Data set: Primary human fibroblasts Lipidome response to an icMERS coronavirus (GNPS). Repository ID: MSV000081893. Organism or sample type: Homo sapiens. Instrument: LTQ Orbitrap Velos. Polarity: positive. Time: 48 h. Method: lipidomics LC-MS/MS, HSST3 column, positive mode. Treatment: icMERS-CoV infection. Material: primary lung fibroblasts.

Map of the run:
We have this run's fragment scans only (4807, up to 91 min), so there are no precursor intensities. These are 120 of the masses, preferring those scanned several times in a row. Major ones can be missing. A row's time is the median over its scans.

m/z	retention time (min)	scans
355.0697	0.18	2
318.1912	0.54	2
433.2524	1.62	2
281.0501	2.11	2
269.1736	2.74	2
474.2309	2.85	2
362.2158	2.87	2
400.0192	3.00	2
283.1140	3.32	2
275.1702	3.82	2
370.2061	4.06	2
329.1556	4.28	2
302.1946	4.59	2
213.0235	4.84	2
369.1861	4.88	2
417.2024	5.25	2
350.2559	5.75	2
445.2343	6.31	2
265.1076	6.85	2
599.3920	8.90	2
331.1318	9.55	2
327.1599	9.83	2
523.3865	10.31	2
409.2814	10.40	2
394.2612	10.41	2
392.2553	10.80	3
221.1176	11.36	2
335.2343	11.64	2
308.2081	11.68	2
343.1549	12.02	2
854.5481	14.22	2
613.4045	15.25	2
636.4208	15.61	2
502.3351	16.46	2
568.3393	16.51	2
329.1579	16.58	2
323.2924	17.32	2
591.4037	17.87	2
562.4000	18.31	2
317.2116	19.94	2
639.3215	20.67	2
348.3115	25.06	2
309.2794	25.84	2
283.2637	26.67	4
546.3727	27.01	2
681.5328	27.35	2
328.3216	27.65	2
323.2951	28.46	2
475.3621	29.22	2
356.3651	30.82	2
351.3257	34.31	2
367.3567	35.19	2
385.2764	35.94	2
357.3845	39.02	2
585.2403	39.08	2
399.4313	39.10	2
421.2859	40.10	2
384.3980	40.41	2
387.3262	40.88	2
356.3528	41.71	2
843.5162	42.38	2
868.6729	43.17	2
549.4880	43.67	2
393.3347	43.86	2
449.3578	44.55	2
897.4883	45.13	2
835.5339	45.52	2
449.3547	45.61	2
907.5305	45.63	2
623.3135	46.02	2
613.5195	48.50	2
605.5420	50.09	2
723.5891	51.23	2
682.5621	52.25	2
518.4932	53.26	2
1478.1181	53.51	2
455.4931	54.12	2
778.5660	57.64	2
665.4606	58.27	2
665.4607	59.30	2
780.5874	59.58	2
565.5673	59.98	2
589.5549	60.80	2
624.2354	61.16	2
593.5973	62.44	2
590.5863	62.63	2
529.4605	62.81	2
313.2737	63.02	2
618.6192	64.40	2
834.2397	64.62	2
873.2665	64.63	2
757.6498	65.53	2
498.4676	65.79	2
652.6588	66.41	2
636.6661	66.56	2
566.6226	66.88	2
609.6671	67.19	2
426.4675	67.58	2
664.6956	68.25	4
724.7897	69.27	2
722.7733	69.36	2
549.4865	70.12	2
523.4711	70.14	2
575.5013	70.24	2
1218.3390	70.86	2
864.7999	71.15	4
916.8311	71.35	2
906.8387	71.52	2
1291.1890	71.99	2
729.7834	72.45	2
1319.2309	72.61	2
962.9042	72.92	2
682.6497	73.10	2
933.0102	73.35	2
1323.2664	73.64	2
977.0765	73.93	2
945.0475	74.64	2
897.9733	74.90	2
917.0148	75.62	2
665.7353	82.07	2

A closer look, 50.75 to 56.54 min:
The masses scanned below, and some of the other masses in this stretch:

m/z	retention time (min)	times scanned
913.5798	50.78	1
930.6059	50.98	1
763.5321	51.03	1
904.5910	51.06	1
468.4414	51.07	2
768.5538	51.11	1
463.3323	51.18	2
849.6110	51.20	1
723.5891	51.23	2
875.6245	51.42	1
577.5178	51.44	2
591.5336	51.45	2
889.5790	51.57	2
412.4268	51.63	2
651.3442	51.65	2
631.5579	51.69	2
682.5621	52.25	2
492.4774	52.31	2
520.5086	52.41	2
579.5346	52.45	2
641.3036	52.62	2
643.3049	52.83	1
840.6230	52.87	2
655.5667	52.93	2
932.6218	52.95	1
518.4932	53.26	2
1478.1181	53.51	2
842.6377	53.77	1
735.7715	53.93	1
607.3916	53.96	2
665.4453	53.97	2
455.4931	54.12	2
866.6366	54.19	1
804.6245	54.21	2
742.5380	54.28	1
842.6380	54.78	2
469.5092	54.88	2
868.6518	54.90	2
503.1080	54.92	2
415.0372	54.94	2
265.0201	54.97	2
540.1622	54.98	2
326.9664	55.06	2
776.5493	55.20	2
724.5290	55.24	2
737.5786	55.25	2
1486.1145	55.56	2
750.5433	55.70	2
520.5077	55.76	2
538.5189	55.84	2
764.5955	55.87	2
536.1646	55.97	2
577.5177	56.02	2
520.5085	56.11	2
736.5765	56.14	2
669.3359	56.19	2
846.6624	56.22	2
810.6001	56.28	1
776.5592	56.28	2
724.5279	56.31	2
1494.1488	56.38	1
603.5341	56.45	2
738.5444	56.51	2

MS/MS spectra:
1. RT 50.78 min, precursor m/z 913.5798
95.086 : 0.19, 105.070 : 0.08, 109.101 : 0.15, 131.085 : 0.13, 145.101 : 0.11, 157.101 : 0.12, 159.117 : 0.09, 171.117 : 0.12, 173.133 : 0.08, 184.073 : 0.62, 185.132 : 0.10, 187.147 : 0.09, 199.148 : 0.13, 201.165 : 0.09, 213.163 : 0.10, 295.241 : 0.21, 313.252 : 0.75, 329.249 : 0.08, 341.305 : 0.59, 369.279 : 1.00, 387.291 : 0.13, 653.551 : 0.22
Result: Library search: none. No confident formula. Small ions: 173.133 C13H17+, 171.117 C13H15+, 159.117 C12H15+, 157.101 C12H13+, 145.101 C11H13+, 109.101 C8H13+, 105.070 C8H9+, 95.086 C7H11+.

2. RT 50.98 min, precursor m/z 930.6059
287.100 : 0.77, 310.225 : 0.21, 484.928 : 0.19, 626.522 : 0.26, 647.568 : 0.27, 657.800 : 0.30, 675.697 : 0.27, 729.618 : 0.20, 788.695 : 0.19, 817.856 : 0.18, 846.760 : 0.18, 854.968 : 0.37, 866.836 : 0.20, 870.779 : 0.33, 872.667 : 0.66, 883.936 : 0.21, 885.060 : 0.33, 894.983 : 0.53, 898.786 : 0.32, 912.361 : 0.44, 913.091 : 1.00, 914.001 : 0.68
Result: Ion formula probably C49H89NO13P+. Some main peaks are unassigned, so the spectrum may be mixed.

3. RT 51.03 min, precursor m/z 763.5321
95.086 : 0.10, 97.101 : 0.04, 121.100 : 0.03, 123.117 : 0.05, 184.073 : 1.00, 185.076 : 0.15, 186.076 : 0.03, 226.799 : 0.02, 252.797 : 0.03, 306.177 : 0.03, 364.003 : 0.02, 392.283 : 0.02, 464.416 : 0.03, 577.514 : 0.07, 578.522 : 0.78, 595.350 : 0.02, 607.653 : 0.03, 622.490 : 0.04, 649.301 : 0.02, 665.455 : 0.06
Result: Probably PS 34:1, C40H76NO10P, as [M+H]+. The selected precursor is its M+1 isotope peak.

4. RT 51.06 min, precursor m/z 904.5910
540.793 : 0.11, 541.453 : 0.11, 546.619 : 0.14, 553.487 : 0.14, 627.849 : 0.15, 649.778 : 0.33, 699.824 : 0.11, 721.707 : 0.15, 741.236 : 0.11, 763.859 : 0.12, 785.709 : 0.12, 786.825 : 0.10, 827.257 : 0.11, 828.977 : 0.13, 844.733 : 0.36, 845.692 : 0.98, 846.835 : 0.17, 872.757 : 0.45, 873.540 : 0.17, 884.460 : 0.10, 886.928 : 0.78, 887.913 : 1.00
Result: Ion formula probably C47H87NO13P+. Some main peaks are unassigned, so the spectrum may be mixed.

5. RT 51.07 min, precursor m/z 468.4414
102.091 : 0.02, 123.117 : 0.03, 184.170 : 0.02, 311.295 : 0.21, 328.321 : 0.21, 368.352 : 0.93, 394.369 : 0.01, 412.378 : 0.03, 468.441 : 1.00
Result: Ion formula probably C29H58NO3+.
Ranked candidates for C29H57NO3 [M+H]+:
- CCCCCCCCCCCCCCCCCC(=O)OCCN1C(C)(C)CC(O)CC1(C)C, p=0.46
- other, p=0.54
Peak formulas, by exact mass:
- 311.295 C20H39O2+ (loss of C9H19NO)
- 328.321 C20H42NO2+ (loss of C9H16O)
- 368.352 C23H46NO2+ (loss of C6H12O)
- 468.441 C29H58NO3+ precursor

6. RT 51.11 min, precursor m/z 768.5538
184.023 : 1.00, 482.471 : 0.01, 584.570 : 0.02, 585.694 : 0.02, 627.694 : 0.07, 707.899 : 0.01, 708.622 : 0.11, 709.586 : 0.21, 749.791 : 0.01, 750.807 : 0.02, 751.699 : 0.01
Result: Ion C43H79NO8P+, likely [M+H]+ of C43H78NO8P; structure open.
Peak formulas, by exact mass:
- 184.023 C7H6NO5+

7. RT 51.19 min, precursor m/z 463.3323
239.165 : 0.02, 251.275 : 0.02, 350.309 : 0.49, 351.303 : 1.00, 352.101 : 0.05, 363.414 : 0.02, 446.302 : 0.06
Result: [M+H]+ of C30H42N2O2; a weak lead is 1,4-bis(octylamino)anthracene-9,10-dione, CCCCCCCCNc1ccc(NCCCCCCCC)c2c1C(=O)c1ccccc1C2=O or something close to it. Likely class: Anthracenes. A better scan would help confirm this.
Ranked candidates for C30H42N2O2 [M+H]+:
- 1,4-bis(octylamino)anthracene-9,10-dione, CCCCCCCCNc1ccc(NCCCCCCCC)c2c1C(=O)c1ccccc1C2=O, p=0.23
- 1,4-bis(2-ethylhexylamino)anthracene-9,10-dione, CCCCC(CC)CNc1ccc(NCC(CC)CCCC)c2c1C(=O)c1ccccc1C2=O, p=0.23
- other, p=0.54
Peak formulas, by exact mass:
- 446.302 C30H40NO2+ (loss of NH3)

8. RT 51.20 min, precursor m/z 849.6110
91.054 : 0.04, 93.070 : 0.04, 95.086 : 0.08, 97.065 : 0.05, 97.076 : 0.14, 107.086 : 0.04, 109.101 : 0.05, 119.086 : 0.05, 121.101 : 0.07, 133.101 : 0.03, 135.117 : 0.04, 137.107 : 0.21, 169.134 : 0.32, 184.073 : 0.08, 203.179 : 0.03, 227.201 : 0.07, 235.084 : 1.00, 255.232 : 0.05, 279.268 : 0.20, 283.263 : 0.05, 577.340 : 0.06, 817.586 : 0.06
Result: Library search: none. No confident formula. Small ions: 137.107 C8H13N2+, 121.101 C9H13+, 97.076 C5H9N2+, 95.086 C7H11+.

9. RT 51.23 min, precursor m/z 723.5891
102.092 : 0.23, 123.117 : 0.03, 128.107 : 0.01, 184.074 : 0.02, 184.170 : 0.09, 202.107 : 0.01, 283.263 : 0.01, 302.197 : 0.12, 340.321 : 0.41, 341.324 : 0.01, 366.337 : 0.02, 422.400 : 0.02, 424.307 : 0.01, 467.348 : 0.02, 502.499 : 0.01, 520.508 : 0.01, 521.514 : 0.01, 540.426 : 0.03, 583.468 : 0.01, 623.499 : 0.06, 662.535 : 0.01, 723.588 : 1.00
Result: Ion formula probably C42H79N2O7+.
Peak formulas, by exact mass:
- 102.092 C5H12NO+
- 123.117 C9H15+
- 184.170 C11H22NO+
- 302.197 C15H28NO5+
- 340.321 C21H42NO2+
- 366.337 C23H44NO2+
- 540.426 C31H58NO6+ (loss of C11H21NO)
- 723.588 C42H79N2O7+ precursor

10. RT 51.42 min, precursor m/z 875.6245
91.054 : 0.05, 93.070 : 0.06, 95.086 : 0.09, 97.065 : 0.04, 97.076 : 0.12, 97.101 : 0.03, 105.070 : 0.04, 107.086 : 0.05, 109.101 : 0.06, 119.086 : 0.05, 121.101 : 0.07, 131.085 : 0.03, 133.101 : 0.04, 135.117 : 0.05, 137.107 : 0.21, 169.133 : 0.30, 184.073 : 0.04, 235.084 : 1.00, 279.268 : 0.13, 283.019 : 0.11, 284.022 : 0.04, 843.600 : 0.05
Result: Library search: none. No confident formula. Small ions: 137.107 C8H13N2+, 135.117 C10H15+, 121.101 C9H13+, 119.086 C9H11+, 109.101 C8H13+, 107.086 C8H11+, 97.076 C5H9N2+, 95.086 C7H11+, 93.070 C7H9+.

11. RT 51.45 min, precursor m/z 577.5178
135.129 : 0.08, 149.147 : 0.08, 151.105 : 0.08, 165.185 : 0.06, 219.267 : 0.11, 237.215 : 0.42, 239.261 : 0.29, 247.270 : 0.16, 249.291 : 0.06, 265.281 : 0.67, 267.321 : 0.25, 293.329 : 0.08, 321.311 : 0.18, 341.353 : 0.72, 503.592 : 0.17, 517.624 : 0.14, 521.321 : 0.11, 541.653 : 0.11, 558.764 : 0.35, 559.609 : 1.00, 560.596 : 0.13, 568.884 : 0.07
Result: Ion formula C37H69O4+; adduct and structure open. A better scan would help confirm this.

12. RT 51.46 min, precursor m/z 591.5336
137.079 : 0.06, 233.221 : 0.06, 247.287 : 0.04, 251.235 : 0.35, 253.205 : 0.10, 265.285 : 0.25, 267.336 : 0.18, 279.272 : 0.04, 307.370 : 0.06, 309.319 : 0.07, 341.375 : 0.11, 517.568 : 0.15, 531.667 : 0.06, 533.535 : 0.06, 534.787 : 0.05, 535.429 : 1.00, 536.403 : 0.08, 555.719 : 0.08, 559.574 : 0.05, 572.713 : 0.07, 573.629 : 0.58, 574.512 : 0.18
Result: Ion formula C38H71O4+; adduct and structure open. A better scan would help confirm this.

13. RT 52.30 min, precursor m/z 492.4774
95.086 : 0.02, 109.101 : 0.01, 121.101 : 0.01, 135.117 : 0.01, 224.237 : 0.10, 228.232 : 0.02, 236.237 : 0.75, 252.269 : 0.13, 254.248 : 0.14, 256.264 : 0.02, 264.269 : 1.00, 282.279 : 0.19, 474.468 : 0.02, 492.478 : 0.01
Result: Level 3: Cer 32:1;O2 | C32H63NO3 | [M+H-H2O]+.
Peak formulas, by exact mass:
- 224.237 C15H30N+
- 236.237 C16H30N+
- 252.269 C17H34N+
- 254.248 C16H32NO+
- 264.269 C18H34N+
- 282.279 C18H36NO+
- 492.478 C32H62NO2+ precursor

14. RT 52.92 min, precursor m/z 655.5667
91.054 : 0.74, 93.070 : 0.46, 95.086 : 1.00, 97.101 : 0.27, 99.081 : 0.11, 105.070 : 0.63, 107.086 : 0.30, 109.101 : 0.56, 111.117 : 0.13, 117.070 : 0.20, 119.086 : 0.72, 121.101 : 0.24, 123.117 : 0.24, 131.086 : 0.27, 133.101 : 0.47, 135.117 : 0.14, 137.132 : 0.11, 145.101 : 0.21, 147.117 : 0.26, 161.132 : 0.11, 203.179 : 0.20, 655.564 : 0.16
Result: Ion C43H75O4+, likely [M+H-H2O]+ of C43H76O5; structure open.
Peak formulas, by exact mass:
- 91.054 C7H7+
- 93.070 C7H9+
- 95.086 C7H11+
- 97.101 C7H13+
- 99.081 C6H11O+
- 105.070 C8H9+
- 107.086 C8H11+
- 109.101 C8H13+
- 111.117 C8H15+
- 117.070 C9H9+
- 119.086 C9H11+
- 121.101 C9H13+
- 123.117 C9H15+
- 131.086 C10H11+
- 133.101 C10H13+
- 135.117 C10H15+
- 137.132 C10H17+
- 145.101 C11H13+
- 147.117 C11H15+
- 161.132 C12H17+
- 203.179 C15H23+
- 655.564 C43H75O4+ precursor

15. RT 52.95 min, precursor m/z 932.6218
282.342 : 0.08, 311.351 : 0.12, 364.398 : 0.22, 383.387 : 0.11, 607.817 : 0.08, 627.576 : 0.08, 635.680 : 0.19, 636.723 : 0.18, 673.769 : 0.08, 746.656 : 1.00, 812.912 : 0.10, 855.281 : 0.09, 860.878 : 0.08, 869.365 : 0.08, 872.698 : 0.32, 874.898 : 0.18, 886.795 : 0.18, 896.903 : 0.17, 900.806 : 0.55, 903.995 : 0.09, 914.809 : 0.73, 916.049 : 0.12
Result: Ion formula probably C49H91NO13P+. Some main peaks are unassigned, so the spectrum may be mixed.

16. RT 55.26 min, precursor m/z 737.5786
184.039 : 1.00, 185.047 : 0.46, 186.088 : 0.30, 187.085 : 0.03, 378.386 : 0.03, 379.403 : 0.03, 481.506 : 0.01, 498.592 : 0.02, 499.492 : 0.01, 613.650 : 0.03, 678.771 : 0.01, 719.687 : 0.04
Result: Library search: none. Candidate ion formulas, none certain: C39H82N2O8P+ 0.09.

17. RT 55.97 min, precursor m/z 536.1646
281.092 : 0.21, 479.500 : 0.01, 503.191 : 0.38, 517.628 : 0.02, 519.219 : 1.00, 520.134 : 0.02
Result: Likely siloxane background ion. A better scan would help confirm this.

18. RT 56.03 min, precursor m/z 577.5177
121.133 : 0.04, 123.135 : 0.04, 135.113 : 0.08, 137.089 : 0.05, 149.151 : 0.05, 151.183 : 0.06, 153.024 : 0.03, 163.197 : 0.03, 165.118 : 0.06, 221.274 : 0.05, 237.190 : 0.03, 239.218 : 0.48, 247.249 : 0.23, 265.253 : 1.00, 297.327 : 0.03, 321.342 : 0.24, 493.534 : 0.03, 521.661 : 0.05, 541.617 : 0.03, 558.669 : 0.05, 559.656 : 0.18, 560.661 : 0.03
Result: Ion formula probably C37H69O4+.

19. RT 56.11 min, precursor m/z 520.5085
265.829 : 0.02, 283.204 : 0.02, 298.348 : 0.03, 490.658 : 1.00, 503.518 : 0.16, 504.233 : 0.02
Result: Ion formula C34H66NO2+; adduct and structure open. A better scan would help confirm this. Some main peaks are unassigned, so the spectrum may be mixed.

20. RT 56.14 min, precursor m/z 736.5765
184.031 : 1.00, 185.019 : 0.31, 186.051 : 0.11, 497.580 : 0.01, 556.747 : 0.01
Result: Ion formula probably C43H78NO8+. A better scan would help confirm this.

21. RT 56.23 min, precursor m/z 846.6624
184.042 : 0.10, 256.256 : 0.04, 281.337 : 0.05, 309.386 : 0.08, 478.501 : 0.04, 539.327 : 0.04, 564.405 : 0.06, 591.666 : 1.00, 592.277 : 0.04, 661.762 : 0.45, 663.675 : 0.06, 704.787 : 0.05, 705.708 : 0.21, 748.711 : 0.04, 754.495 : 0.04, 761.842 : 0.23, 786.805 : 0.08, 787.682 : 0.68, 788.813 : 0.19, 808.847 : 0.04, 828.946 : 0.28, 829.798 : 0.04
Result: Ion formula probably C54H88NO6+. A better scan would help confirm this. Some main peaks are unassigned, so the spectrum may be mixed.

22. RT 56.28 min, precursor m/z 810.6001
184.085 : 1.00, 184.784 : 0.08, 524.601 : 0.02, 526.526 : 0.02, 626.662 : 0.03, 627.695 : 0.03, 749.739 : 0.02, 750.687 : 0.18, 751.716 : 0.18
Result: Ion formula probably C46H85NO8P+. A better scan would help confirm this.

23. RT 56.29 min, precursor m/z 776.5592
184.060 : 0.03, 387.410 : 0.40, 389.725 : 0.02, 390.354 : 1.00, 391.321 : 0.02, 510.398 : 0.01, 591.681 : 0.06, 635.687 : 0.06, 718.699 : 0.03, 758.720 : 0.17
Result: Ion formula probably C45H79NO7P+. A better scan would help confirm this. Some main peaks are unassigned, so the spectrum may be mixed.

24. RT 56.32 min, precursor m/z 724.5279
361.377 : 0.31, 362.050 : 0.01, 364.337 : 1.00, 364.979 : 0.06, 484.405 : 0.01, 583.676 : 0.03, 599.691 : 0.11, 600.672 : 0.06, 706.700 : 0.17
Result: Ion formula C41H75NO7P+; adduct and structure open. A better scan would help confirm this.

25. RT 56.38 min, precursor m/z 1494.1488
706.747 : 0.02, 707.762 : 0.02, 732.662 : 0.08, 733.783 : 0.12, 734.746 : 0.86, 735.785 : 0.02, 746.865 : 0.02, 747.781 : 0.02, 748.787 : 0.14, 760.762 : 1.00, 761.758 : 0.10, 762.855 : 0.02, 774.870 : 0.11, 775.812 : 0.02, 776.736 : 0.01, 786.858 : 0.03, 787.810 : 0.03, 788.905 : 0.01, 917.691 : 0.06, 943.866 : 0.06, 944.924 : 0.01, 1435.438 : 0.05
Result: Ion formula probably C80H164N2NaO16P2+. Another ion of the same compound would help confirm this. Some main peaks are unassigned, so the spectrum may be mixed.

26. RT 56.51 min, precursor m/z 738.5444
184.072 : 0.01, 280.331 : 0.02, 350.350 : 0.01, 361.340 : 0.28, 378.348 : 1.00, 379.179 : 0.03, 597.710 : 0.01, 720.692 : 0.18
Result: Ion formula C42H77NO7P+; adduct and structure open. Likely class: Glycerophospholipids. A better scan would help confirm this.

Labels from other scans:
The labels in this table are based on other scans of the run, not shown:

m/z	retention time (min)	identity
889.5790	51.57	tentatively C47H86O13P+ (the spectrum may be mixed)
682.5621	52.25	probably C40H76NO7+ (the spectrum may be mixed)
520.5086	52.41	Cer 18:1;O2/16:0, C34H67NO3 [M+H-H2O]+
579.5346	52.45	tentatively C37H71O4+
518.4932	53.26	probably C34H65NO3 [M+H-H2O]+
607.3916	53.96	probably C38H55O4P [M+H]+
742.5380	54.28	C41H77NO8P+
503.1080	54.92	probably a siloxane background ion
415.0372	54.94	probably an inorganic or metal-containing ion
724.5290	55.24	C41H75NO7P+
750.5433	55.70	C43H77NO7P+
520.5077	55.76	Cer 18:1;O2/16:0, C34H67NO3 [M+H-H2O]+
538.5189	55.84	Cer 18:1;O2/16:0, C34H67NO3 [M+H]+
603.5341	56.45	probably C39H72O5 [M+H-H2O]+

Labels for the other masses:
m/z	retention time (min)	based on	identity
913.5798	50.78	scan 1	not assigned
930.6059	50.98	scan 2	tentatively C49H89NO13P+ (the spectrum may be mixed)
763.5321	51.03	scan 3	perhaps an isotope peak of C40H77NO10P+
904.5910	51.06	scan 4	tentatively C47H87NO13P+ (the spectrum may be mixed)
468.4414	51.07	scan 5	tentatively C29H58NO3+
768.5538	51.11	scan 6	probably C43H78NO8P [M+H]+
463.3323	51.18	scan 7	tentatively 1,4-bis(octylamino)anthracene-9,10-dione or an isomer, C30H42N2O2 [M+H]+, usually a lab contaminant
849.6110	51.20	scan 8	not assigned
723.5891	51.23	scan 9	tentatively C42H79N2O7+
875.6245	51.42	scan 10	not assigned
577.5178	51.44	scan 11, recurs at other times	probably C37H69O4+ (perhaps background, or a peak's tail)
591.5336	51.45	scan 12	probably C38H71O4+
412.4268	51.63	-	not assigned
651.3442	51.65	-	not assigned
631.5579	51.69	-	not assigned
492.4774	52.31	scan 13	Cer 32:1;O2, C32H63NO3 [M+H-H2O]+
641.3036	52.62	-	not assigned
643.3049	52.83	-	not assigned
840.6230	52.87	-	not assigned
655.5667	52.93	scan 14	probably C43H76O5 [M+H-H2O]+
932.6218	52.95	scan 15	tentatively C49H91NO13P+ (the spectrum may be mixed)
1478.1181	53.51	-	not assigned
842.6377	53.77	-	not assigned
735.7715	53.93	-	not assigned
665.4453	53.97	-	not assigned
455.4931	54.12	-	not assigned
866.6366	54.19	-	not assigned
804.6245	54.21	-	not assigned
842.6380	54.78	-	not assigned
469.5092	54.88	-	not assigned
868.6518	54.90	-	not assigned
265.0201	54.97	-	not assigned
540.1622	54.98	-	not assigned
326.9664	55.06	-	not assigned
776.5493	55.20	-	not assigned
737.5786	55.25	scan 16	not assigned
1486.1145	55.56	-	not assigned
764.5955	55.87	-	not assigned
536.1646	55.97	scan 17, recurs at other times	probably a siloxane background ion (perhaps background, or a peak's tail)
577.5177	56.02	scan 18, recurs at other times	tentatively C37H69O4+ (perhaps background, or a peak's tail)
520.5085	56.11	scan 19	probably C34H66NO2+ (the spectrum may be mixed)
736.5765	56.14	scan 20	tentatively C43H78NO8+
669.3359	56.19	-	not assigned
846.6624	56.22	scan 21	tentatively C54H88NO6+ (the spectrum may be mixed)
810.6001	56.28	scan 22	tentatively C46H85NO8P+
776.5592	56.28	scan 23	tentatively C45H79NO7P+ (the spectrum may be mixed)
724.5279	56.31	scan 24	probably C41H75NO7P+
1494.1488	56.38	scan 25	tentatively C80H164N2NaO16P2+ (the spectrum may be mixed)
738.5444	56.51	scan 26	probably C42H77NO7P+